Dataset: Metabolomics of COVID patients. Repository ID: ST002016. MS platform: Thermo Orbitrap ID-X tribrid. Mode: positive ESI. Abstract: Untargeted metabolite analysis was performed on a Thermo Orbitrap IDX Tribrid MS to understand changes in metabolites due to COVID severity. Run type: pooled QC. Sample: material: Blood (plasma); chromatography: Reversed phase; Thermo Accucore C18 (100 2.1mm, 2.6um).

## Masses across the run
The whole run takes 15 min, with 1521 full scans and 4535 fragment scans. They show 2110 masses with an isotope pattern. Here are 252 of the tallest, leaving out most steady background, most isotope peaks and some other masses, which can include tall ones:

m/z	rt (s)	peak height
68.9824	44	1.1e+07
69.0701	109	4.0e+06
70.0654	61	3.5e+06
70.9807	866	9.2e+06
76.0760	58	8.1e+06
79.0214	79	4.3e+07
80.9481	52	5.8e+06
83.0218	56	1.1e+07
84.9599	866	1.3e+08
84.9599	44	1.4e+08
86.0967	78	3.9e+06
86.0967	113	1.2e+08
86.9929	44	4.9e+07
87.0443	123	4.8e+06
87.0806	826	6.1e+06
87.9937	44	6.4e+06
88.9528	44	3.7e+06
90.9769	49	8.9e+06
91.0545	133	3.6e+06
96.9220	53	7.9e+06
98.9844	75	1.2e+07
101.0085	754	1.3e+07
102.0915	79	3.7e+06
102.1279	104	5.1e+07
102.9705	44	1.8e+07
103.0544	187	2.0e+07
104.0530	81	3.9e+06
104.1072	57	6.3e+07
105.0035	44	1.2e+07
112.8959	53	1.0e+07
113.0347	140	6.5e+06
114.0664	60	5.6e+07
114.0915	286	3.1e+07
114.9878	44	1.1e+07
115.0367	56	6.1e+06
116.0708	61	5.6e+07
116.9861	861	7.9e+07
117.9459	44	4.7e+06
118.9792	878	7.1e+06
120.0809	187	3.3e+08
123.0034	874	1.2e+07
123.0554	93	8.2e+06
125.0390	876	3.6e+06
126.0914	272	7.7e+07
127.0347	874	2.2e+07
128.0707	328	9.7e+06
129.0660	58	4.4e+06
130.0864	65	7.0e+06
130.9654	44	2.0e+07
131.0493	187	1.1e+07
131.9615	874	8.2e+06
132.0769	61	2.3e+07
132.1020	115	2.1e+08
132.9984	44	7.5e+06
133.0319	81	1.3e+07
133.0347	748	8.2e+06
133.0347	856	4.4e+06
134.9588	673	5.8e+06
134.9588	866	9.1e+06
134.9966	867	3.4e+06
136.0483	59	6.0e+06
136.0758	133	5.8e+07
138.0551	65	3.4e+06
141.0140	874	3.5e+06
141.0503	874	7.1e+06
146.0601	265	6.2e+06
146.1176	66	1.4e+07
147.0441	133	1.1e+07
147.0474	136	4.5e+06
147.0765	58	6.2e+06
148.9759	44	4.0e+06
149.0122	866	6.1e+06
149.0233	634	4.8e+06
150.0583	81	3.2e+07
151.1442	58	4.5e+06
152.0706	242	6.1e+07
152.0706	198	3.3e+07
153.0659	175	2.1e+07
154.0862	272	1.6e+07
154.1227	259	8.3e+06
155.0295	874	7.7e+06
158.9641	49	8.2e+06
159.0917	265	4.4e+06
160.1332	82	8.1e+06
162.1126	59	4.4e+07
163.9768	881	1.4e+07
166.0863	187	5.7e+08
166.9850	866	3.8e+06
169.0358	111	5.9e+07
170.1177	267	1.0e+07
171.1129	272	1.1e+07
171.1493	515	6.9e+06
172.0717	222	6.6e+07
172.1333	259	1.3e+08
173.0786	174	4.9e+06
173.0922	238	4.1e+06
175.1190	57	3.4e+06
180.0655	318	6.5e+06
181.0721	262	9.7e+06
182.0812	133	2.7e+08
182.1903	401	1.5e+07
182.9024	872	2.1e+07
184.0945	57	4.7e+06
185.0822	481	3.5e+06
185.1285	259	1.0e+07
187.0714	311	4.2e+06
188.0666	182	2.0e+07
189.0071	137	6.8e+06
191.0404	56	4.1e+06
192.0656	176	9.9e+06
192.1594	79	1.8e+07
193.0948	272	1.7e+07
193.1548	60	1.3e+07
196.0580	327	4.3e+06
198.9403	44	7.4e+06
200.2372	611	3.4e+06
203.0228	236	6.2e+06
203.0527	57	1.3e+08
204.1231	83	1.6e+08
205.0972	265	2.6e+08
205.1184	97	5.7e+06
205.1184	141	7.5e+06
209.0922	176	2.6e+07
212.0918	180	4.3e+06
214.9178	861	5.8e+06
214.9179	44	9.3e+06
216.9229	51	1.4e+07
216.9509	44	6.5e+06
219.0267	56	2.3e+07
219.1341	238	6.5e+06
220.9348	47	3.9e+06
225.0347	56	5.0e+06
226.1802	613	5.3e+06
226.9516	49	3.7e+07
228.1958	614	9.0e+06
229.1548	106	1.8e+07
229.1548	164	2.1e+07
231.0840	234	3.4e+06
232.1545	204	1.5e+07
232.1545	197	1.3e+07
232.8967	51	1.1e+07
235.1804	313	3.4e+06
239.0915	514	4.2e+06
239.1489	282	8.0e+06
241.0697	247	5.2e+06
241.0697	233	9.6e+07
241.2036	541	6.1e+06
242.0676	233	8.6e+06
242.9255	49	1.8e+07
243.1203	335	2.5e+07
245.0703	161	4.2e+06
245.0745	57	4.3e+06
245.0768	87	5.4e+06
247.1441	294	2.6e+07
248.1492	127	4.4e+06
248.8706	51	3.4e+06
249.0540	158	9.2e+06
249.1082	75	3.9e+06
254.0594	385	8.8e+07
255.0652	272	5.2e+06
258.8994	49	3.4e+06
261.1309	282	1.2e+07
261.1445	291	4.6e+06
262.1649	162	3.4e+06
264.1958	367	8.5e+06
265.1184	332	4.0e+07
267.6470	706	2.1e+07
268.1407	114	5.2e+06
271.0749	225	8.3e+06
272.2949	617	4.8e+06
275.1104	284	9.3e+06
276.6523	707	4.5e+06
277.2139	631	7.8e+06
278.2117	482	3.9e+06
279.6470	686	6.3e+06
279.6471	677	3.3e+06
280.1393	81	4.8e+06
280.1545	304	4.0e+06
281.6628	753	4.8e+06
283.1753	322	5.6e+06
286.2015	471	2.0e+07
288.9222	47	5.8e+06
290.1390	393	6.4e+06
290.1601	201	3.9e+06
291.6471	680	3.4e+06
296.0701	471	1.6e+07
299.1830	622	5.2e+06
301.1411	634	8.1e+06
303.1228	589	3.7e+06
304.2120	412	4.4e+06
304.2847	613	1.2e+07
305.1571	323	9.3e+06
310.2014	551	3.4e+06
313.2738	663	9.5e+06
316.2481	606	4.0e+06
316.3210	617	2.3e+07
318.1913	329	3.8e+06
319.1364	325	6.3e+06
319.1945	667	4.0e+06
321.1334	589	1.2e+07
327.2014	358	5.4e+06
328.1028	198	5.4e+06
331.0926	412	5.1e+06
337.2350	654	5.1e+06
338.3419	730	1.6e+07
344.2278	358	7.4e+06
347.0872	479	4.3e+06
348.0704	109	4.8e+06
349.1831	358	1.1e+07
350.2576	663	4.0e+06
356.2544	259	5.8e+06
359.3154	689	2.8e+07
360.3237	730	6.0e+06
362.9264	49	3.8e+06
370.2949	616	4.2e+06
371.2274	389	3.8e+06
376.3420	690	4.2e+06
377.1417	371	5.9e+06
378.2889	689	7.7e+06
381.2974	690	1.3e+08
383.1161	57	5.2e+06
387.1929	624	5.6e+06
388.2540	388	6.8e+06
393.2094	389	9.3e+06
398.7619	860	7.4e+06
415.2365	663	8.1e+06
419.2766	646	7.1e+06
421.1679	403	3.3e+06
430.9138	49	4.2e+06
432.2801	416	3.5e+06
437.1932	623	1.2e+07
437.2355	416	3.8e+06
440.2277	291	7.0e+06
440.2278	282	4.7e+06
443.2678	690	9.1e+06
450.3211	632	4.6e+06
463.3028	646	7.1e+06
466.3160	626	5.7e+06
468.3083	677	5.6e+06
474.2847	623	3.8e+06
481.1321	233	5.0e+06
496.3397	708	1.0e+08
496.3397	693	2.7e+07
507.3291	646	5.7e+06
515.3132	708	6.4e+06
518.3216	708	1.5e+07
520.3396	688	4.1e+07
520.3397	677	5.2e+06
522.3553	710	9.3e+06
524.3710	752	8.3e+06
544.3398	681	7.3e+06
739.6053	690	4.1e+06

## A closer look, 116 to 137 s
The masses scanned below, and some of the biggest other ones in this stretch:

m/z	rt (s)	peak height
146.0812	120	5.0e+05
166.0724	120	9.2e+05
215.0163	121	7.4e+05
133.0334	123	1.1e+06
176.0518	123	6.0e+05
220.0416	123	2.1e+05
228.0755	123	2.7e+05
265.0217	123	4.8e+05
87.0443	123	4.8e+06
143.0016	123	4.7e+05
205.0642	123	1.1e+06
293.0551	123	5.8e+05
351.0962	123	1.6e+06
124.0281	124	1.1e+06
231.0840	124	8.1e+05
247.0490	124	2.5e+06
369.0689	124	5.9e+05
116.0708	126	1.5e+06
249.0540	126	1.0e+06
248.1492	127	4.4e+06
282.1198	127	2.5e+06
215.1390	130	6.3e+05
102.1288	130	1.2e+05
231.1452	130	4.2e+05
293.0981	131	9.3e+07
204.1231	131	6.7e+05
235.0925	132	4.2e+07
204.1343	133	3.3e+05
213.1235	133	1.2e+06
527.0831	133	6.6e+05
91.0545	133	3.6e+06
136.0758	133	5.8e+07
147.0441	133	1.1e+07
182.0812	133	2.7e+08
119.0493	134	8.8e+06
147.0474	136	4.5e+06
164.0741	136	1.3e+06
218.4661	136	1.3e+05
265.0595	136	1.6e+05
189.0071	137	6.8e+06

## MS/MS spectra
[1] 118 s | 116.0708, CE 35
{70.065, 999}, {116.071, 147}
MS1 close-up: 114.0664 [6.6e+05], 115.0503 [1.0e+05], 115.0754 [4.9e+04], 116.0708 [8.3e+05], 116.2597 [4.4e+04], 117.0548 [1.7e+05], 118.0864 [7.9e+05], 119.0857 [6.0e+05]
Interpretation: Composition C5H10NO2+; not identified further. (p = 1.00). Class: Carboxylic acids and derivatives.
Annotated peaks:
- 70.065 C4H8N+ loss of CH2O2
- 116.071 C5H10NO2+ (precursor)

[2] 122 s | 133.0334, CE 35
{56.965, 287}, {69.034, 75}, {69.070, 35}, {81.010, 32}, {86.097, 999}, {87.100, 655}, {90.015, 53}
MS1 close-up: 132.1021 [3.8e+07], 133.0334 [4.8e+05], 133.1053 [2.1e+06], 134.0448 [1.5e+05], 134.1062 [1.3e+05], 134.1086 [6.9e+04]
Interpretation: By mass alone: 69.034 C4H5O+. Formula: undetermined. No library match. The spectrum may be mixed.

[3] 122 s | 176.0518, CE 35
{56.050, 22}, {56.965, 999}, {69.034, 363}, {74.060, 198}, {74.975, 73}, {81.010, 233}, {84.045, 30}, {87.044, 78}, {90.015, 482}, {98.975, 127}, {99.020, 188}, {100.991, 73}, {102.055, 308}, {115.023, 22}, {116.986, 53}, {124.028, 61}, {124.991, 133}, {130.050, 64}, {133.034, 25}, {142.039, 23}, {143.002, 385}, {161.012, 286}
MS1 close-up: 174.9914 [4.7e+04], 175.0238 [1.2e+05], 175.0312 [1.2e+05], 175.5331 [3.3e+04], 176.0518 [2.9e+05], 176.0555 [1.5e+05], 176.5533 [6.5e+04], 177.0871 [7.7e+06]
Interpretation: By mass alone: 74.060 C3H8NO+. Formula: undetermined. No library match.

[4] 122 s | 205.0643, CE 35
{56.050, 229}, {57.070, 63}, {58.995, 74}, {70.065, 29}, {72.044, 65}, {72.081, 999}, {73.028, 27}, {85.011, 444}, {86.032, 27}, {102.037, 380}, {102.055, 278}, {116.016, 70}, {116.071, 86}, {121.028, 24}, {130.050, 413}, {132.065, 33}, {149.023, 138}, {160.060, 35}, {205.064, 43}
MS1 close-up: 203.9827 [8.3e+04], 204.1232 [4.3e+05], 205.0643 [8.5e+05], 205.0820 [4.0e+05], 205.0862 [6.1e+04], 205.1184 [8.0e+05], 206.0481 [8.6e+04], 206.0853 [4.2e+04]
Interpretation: Best ion formula, uncertain: C7H13N2O3S+. The call may need more than this one scan. (p = 0.84) The spectrum may be mixed.
Candidates for C7H12N2O3S [M+H]+, with the chance of each:
- 2-[(2-methyl-1,3-thiazolidine-4-carbonyl)amino]acetic acid, CC1NC(C(=O)NCC(=O)O)CS1, p=0.17
- C=CSCC(N)C(=O)NCC(=O)O (in silico), p=0.03
- not listed, p=0.80
Annotated peaks:
- 56.050 C3H6N+ loss of C4H7NO3S
- 57.070 C4H9+ loss of C3H4N2O3S
- 58.995 C2H3S+ loss of C5H10N2O3
- 72.044 C3H6NO+ loss of C4H7NO2S
- 72.081 C4H10N+ loss of C3H3NO3S
- 85.011 C4H5S+ loss of C3H8N2O3
- 102.037 C4H8NS+ loss of C3H5NO3
- 102.055 C4H8NO2+ loss of C3H5NOS
- 116.016 C4H6NOS+ loss of C3H7NO2
- 116.071 C5H10NO2+ loss of C2H3NOS
- 130.050 C5H8NO3+ loss of C2H5NS
- 205.064 C7H13N2O3S+ (precursor)

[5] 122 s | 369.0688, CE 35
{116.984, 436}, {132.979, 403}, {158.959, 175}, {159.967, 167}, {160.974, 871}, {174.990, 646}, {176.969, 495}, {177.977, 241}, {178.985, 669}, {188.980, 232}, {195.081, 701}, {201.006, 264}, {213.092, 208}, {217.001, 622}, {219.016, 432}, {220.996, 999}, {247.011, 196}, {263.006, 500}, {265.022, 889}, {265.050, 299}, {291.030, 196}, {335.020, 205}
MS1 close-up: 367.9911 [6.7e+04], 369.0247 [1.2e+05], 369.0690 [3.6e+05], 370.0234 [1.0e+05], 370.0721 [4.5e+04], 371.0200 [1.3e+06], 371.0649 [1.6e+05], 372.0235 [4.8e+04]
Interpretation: Ranked ion formulas (unconfirmed): C11H18N2O10P+ 0.17. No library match.

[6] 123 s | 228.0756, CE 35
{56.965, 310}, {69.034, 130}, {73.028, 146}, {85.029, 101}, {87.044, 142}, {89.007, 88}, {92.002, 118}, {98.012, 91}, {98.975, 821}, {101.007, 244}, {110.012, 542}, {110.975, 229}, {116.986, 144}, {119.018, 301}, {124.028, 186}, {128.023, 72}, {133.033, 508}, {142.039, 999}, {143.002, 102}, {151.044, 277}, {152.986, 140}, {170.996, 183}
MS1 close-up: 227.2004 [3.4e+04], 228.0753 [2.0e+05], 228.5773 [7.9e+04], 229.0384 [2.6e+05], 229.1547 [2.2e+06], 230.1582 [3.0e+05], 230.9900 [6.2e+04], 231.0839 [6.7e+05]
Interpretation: By mass alone: 87.044 C4H7O2+, 85.029 C4H5O2+, 73.028 C3H5O2+, 69.034 C4H5O+. Formula: undetermined. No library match.

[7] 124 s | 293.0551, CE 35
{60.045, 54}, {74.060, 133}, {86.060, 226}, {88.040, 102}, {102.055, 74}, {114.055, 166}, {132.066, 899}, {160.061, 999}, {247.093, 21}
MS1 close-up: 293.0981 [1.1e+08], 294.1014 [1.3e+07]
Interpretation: Ranked ion formulas (unconfirmed): C8H13N4O6S+ 0.54. Top candidate: [M+H]+ of C8H12N4O6S. If C8H13N4O6S+: assigned ions: 160.061 C6H10NO4+, 132.066 C5H10NO3+, 114.055 C5H8NO2+, 102.055 C4H8NO2+, 88.040 C3H6NO2+, 86.060 C4H8NO+, 74.060 C3H8NO+, 60.045 C2H6NO+. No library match. The spectrum may be mixed.

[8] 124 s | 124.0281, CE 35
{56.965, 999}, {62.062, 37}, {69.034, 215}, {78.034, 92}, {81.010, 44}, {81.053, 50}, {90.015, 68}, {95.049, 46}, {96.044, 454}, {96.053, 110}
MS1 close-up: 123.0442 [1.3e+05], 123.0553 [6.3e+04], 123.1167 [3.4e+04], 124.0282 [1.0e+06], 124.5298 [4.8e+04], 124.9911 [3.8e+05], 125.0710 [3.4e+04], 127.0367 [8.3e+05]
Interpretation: By mass alone: 78.034 C5H4N+. Formula: undetermined. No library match.

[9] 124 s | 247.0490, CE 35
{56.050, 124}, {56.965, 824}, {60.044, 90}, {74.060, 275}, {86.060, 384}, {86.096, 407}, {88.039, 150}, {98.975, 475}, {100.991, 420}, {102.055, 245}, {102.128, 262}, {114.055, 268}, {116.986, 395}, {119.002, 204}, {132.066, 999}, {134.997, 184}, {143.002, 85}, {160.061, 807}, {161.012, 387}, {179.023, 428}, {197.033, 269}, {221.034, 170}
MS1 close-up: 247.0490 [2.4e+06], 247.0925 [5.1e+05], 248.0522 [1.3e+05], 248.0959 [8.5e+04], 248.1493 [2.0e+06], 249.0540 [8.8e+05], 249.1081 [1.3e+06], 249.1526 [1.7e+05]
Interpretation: Neutral losses: C6H10O4 to 100.991. By mass alone: 160.061 C6H10NO4+, 132.066 C5H10NO3+, 114.055 C5H8NO2+, 102.055 C4H8NO2+, 88.039 C3H6NO2+, 86.060 C4H8NO+, 74.060 C3H8NO+, 60.044 C2H6NO+, 56.050 C3H6N+. Formula: undetermined. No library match.

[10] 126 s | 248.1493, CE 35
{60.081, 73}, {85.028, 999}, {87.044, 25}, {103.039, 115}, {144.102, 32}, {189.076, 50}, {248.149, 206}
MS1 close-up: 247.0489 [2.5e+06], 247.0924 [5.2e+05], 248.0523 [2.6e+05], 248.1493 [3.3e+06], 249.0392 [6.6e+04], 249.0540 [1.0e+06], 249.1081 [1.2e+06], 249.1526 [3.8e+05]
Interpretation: CAR 4:0;O, C11H21NO5, [M+H]+ (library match). Only the carbons, unsaturation and extra oxygens of the chain are known. Class: acylcarnitine.
Annotated peaks:
- 60.081 C3H10N+ loss of C8H12O5
- 85.028 C4H5O2+ loss of C7H17NO3
- 103.039 C4H7O3+ loss of C7H15NO2
- 144.102 C7H14NO2+ loss of C4H8O3
- 189.076 C8H13O5+ loss of C3H9N
- 248.149 C11H22NO5+ (precursor)

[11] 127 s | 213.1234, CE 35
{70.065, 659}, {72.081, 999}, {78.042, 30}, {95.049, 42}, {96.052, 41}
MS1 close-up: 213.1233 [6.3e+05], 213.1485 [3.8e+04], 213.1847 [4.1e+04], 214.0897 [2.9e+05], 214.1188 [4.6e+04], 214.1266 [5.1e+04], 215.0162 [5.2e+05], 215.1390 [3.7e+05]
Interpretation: C10H17N2O3+; most likely C10H16N2O3 as [M+H]+. No structure assigned. (p = 0.83).
Annotated peaks:
- 70.065 C4H8N+ loss of C6H9NO3
- 72.081 C4H10N+ loss of C6H7NO3
- 95.049 C6H7O+ loss of C4H10N2O2

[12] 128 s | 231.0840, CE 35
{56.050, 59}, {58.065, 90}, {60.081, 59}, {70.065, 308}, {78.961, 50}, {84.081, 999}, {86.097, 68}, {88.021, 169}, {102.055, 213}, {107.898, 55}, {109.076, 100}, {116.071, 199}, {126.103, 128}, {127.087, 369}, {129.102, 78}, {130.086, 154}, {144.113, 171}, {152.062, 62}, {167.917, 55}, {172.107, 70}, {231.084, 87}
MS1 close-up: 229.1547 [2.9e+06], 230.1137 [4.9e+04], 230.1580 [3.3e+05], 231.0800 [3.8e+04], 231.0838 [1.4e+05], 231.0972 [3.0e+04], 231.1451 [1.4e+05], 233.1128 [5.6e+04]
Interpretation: By mass alone: 127.087 C6H11N2O+, 109.076 C6H9N2+, 102.055 C4H8NO2+, 84.081 C5H10N+, 70.065 C4H8N+, 60.081 C3H10N+, 58.065 C3H8N+, 56.050 C3H6N+. Ranked ion formulas (unconfirmed): C6H11N6O4+ 0.17. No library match. The spectrum may be mixed.

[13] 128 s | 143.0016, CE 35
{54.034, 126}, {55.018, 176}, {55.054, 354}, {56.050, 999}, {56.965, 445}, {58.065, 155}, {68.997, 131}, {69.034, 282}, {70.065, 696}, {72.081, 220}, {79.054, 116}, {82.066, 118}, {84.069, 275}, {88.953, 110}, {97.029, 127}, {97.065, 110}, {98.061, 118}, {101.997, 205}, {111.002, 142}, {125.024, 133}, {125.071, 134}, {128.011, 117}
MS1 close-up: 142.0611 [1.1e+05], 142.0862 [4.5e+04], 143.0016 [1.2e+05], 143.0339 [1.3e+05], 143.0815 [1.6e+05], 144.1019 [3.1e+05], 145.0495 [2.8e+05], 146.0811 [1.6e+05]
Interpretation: By mass alone: 55.018 C3H3O+, 54.034 C3H4N+. Formula: undetermined. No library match. The spectrum may be mixed.

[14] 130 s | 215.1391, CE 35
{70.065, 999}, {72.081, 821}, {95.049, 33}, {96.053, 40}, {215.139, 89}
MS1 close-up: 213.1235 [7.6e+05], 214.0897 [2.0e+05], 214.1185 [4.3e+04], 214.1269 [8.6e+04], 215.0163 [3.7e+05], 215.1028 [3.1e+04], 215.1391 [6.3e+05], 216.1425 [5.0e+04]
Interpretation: C10H19N2O3+; most likely C10H18N2O3 as [M+H]+. No structure assigned. (p = 0.96). Class: Carboxylic acids and derivatives.
Annotated peaks:
- 70.065 C4H8N+ loss of C6H11NO3
- 72.081 C4H10N+ loss of C6H9NO3
- 215.139 C10H19N2O3+ (precursor)

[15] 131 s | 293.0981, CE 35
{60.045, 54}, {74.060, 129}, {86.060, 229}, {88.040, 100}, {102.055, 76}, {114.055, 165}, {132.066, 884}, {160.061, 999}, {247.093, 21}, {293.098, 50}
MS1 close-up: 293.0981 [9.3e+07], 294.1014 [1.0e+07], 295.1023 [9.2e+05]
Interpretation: [M+H]+ of EDTA (C10H16N2O8); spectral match. O=C(O)CN(CCN(CC(=O)O)CC(=O)O)CC(=O)O Isomers are not excluded.
Annotated peaks:
- 60.045 C2H6NO+
- 74.060 C3H8NO+
- 86.060 C4H8NO+
- 88.040 C3H6NO2+
- 102.055 C4H8NO2+ loss of C6H9NO6
- 114.055 C5H8NO2+ loss of C5H9NO6
- 132.066 C5H10NO3+ loss of C5H7NO5
- 160.061 C6H10NO4+ (piece *CCN(CC(=O)O)CC(=O)O)
- 247.093 C9H15N2O6+ loss of CH2O2
- 293.098 C10H17N2O8+ (precursor)

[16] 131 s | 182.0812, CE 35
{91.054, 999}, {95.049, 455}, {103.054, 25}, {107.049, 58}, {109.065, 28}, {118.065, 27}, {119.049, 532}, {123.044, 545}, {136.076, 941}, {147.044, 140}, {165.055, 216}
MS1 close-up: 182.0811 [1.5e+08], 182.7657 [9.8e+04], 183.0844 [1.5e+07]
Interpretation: [M+H]+ of Tyrosine (C9H11NO3); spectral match. NC(Cc1ccc(O)cc1)C(=O)O. (Carboxylic acids and derivatives).
Annotated peaks:
- 91.054 C7H7+ benzyl/tropylium
- 95.049 C6H7O+ (piece *c1ccc(O)cc1)
- 103.054 C8H7+ loss of CH5NO3
- 107.049 C7H7O+ hydroxybenzyl
- 109.065 C7H9O+ (piece *Cc1ccc(O)cc1)
- 118.065 C8H8N+ loss of CH2O2 + H2O
- 119.049 C8H7O+ loss of CH5NO2
- 123.044 C7H7O2+ loss of C2H5NO
- 136.076 C8H10NO+ tyrosine immonium
- 147.044 C9H7O2+ loss of H2O + NH3
- 165.055 C9H9O3+ loss of NH3

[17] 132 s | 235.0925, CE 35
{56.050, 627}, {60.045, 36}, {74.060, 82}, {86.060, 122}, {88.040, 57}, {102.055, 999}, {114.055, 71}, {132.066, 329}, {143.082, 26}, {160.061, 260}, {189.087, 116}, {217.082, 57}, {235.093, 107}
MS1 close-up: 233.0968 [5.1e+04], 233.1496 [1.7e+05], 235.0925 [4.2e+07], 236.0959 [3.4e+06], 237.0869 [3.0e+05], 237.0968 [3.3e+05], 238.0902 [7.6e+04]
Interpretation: Composition C8H15N2O6+; not identified further. (p = 1.00). Class: Carboxylic acids and derivatives.
Annotated peaks:
- 56.050 C3H6N+ loss of C5H9NO6
- 74.060 C3H8NO+ loss of C5H7NO5
- 86.060 C4H8NO+ loss of C4H7NO5
- 88.040 C3H6NO2+ loss of C5H9NO4
- 102.055 C4H8NO2+ loss of C4H7NO4
- 114.055 C5H8NO2+ loss of C3H7NO4
- 132.066 C5H10NO3+ loss of C3H5NO3
- 160.061 C6H10NO4+ loss of C2H5NO2
- 189.087 C7H13N2O4+ loss of CH2O2
- 217.082 C8H13N2O5+ loss of H2O
- 235.093 C8H15N2O6+ (precursor)

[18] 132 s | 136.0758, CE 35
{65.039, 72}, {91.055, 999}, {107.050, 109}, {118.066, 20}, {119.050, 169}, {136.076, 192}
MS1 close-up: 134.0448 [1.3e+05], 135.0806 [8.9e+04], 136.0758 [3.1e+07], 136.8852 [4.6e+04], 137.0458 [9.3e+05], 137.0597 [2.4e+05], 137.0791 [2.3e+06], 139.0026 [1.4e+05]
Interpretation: Elutes with scan 16, which has this ion among its fragments, so it may be a piece broken off in the ion source. From this scan alone: Composition C8H10NO+; not identified further. (p = 1.00). Class: Phenols. May be an in-source fragment.
Annotated peaks:
- 65.039 C5H5+ loss of C3H5NO
- 91.055 C7H7+ loss of CH3NO
- 107.050 C7H7O+ loss of CH3N
- 119.050 C8H7O+ loss of NH3
- 136.076 C8H10NO+ (precursor)

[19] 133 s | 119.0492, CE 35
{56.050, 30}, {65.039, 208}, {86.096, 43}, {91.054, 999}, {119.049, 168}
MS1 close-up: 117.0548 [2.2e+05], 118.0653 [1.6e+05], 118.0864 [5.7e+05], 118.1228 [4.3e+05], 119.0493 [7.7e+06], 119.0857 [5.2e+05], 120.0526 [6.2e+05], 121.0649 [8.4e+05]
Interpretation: Appears at about the same time as scan 16, whose fragments include this mass, so it may be a piece broken off in the ion source. Without that clue: Composition C8H7O+; not identified further. May be an in-source fragment. (p = 0.99).
Annotated peaks:
- 65.039 C5H5+ loss of C3H2O
- 91.054 C7H7+ loss of CO
- 119.049 C8H7O+ (precursor)

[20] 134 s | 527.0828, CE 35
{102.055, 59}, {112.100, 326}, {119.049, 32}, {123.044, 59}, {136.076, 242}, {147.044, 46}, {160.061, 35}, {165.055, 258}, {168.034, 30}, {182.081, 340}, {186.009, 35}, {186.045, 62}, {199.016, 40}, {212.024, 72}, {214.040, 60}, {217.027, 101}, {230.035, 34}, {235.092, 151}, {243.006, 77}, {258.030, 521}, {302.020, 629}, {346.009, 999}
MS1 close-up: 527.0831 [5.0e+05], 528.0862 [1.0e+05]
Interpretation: By mass alone: 136.076 C8H10NO+, 123.044 C7H7O2+, 102.055 C4H8NO2+. Formula: undetermined. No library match.

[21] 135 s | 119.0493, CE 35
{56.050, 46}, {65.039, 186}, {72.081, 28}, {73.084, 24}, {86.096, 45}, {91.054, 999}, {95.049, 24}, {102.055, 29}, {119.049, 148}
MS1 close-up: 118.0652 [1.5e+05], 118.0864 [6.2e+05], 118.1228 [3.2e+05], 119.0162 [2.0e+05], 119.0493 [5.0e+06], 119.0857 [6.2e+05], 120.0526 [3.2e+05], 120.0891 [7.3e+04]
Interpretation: Comes out with scan 16, which has this ion among its fragments, so it may be a piece broken off in the ion source. From this scan alone: Composition C8H7O+; not identified further. May be an in-source fragment. (p = 0.99).
Annotated peaks:
- 65.039 C5H5+ loss of C3H2O
- 91.054 C7H7+ loss of CO
- 119.049 C8H7O+ (precursor)

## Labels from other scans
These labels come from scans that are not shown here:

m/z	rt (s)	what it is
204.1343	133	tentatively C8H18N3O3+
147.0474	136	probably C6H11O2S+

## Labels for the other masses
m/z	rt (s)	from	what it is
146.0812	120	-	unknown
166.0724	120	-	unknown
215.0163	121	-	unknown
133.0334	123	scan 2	unknown
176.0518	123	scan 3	unknown
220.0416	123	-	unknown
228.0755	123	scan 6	unknown
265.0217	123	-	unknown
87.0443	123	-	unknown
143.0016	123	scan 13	unknown
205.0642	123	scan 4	tentatively C7H13N2O3S+ (the spectrum may be mixed)
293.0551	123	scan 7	unknown
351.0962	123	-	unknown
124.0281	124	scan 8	unknown
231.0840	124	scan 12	unknown
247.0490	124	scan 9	unknown
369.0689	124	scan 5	unknown
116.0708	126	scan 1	C5H10NO2+
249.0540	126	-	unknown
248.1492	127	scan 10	putatively CAR 4:0;O, C11H21NO5 [M+H]+
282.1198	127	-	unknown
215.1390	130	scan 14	probably C10H18N2O3 [M+H]+
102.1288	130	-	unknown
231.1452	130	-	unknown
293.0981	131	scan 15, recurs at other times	putatively EDTA, C10H16N2O8 [M+H]+, usually a lab contaminant (perhaps background, or a peak's tail)
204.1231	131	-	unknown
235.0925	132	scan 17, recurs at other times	C8H15N2O6+ (perhaps background, or a peak's tail)
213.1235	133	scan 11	probably C10H16N2O3 [M+H]+
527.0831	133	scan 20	unknown
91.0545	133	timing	probably an in-source fragment of the molecule that gives 182.0812 (putatively Tyrosine)
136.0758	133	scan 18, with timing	C8H10NO+, probably an in-source fragment of the molecule that gives 182.0812 (putatively Tyrosine)
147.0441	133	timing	probably an in-source fragment of the molecule that gives 182.0812 (putatively Tyrosine)
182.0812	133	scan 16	putatively Tyrosine, C9H11NO3 [M+H]+
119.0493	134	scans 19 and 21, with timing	C8H7O+, probably an in-source fragment of the molecule that gives 182.0812 (putatively Tyrosine)
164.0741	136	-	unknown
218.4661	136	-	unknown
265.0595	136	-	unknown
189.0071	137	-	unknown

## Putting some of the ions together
- At 133 s, 5 masses probably come from one molecule, putatively Tyrosine (C9H11NO3): 182.0812 [M+H]+, 91.0545 fragment, 119.0493 fragment, 136.0758 fragment and 147.0441 fragment.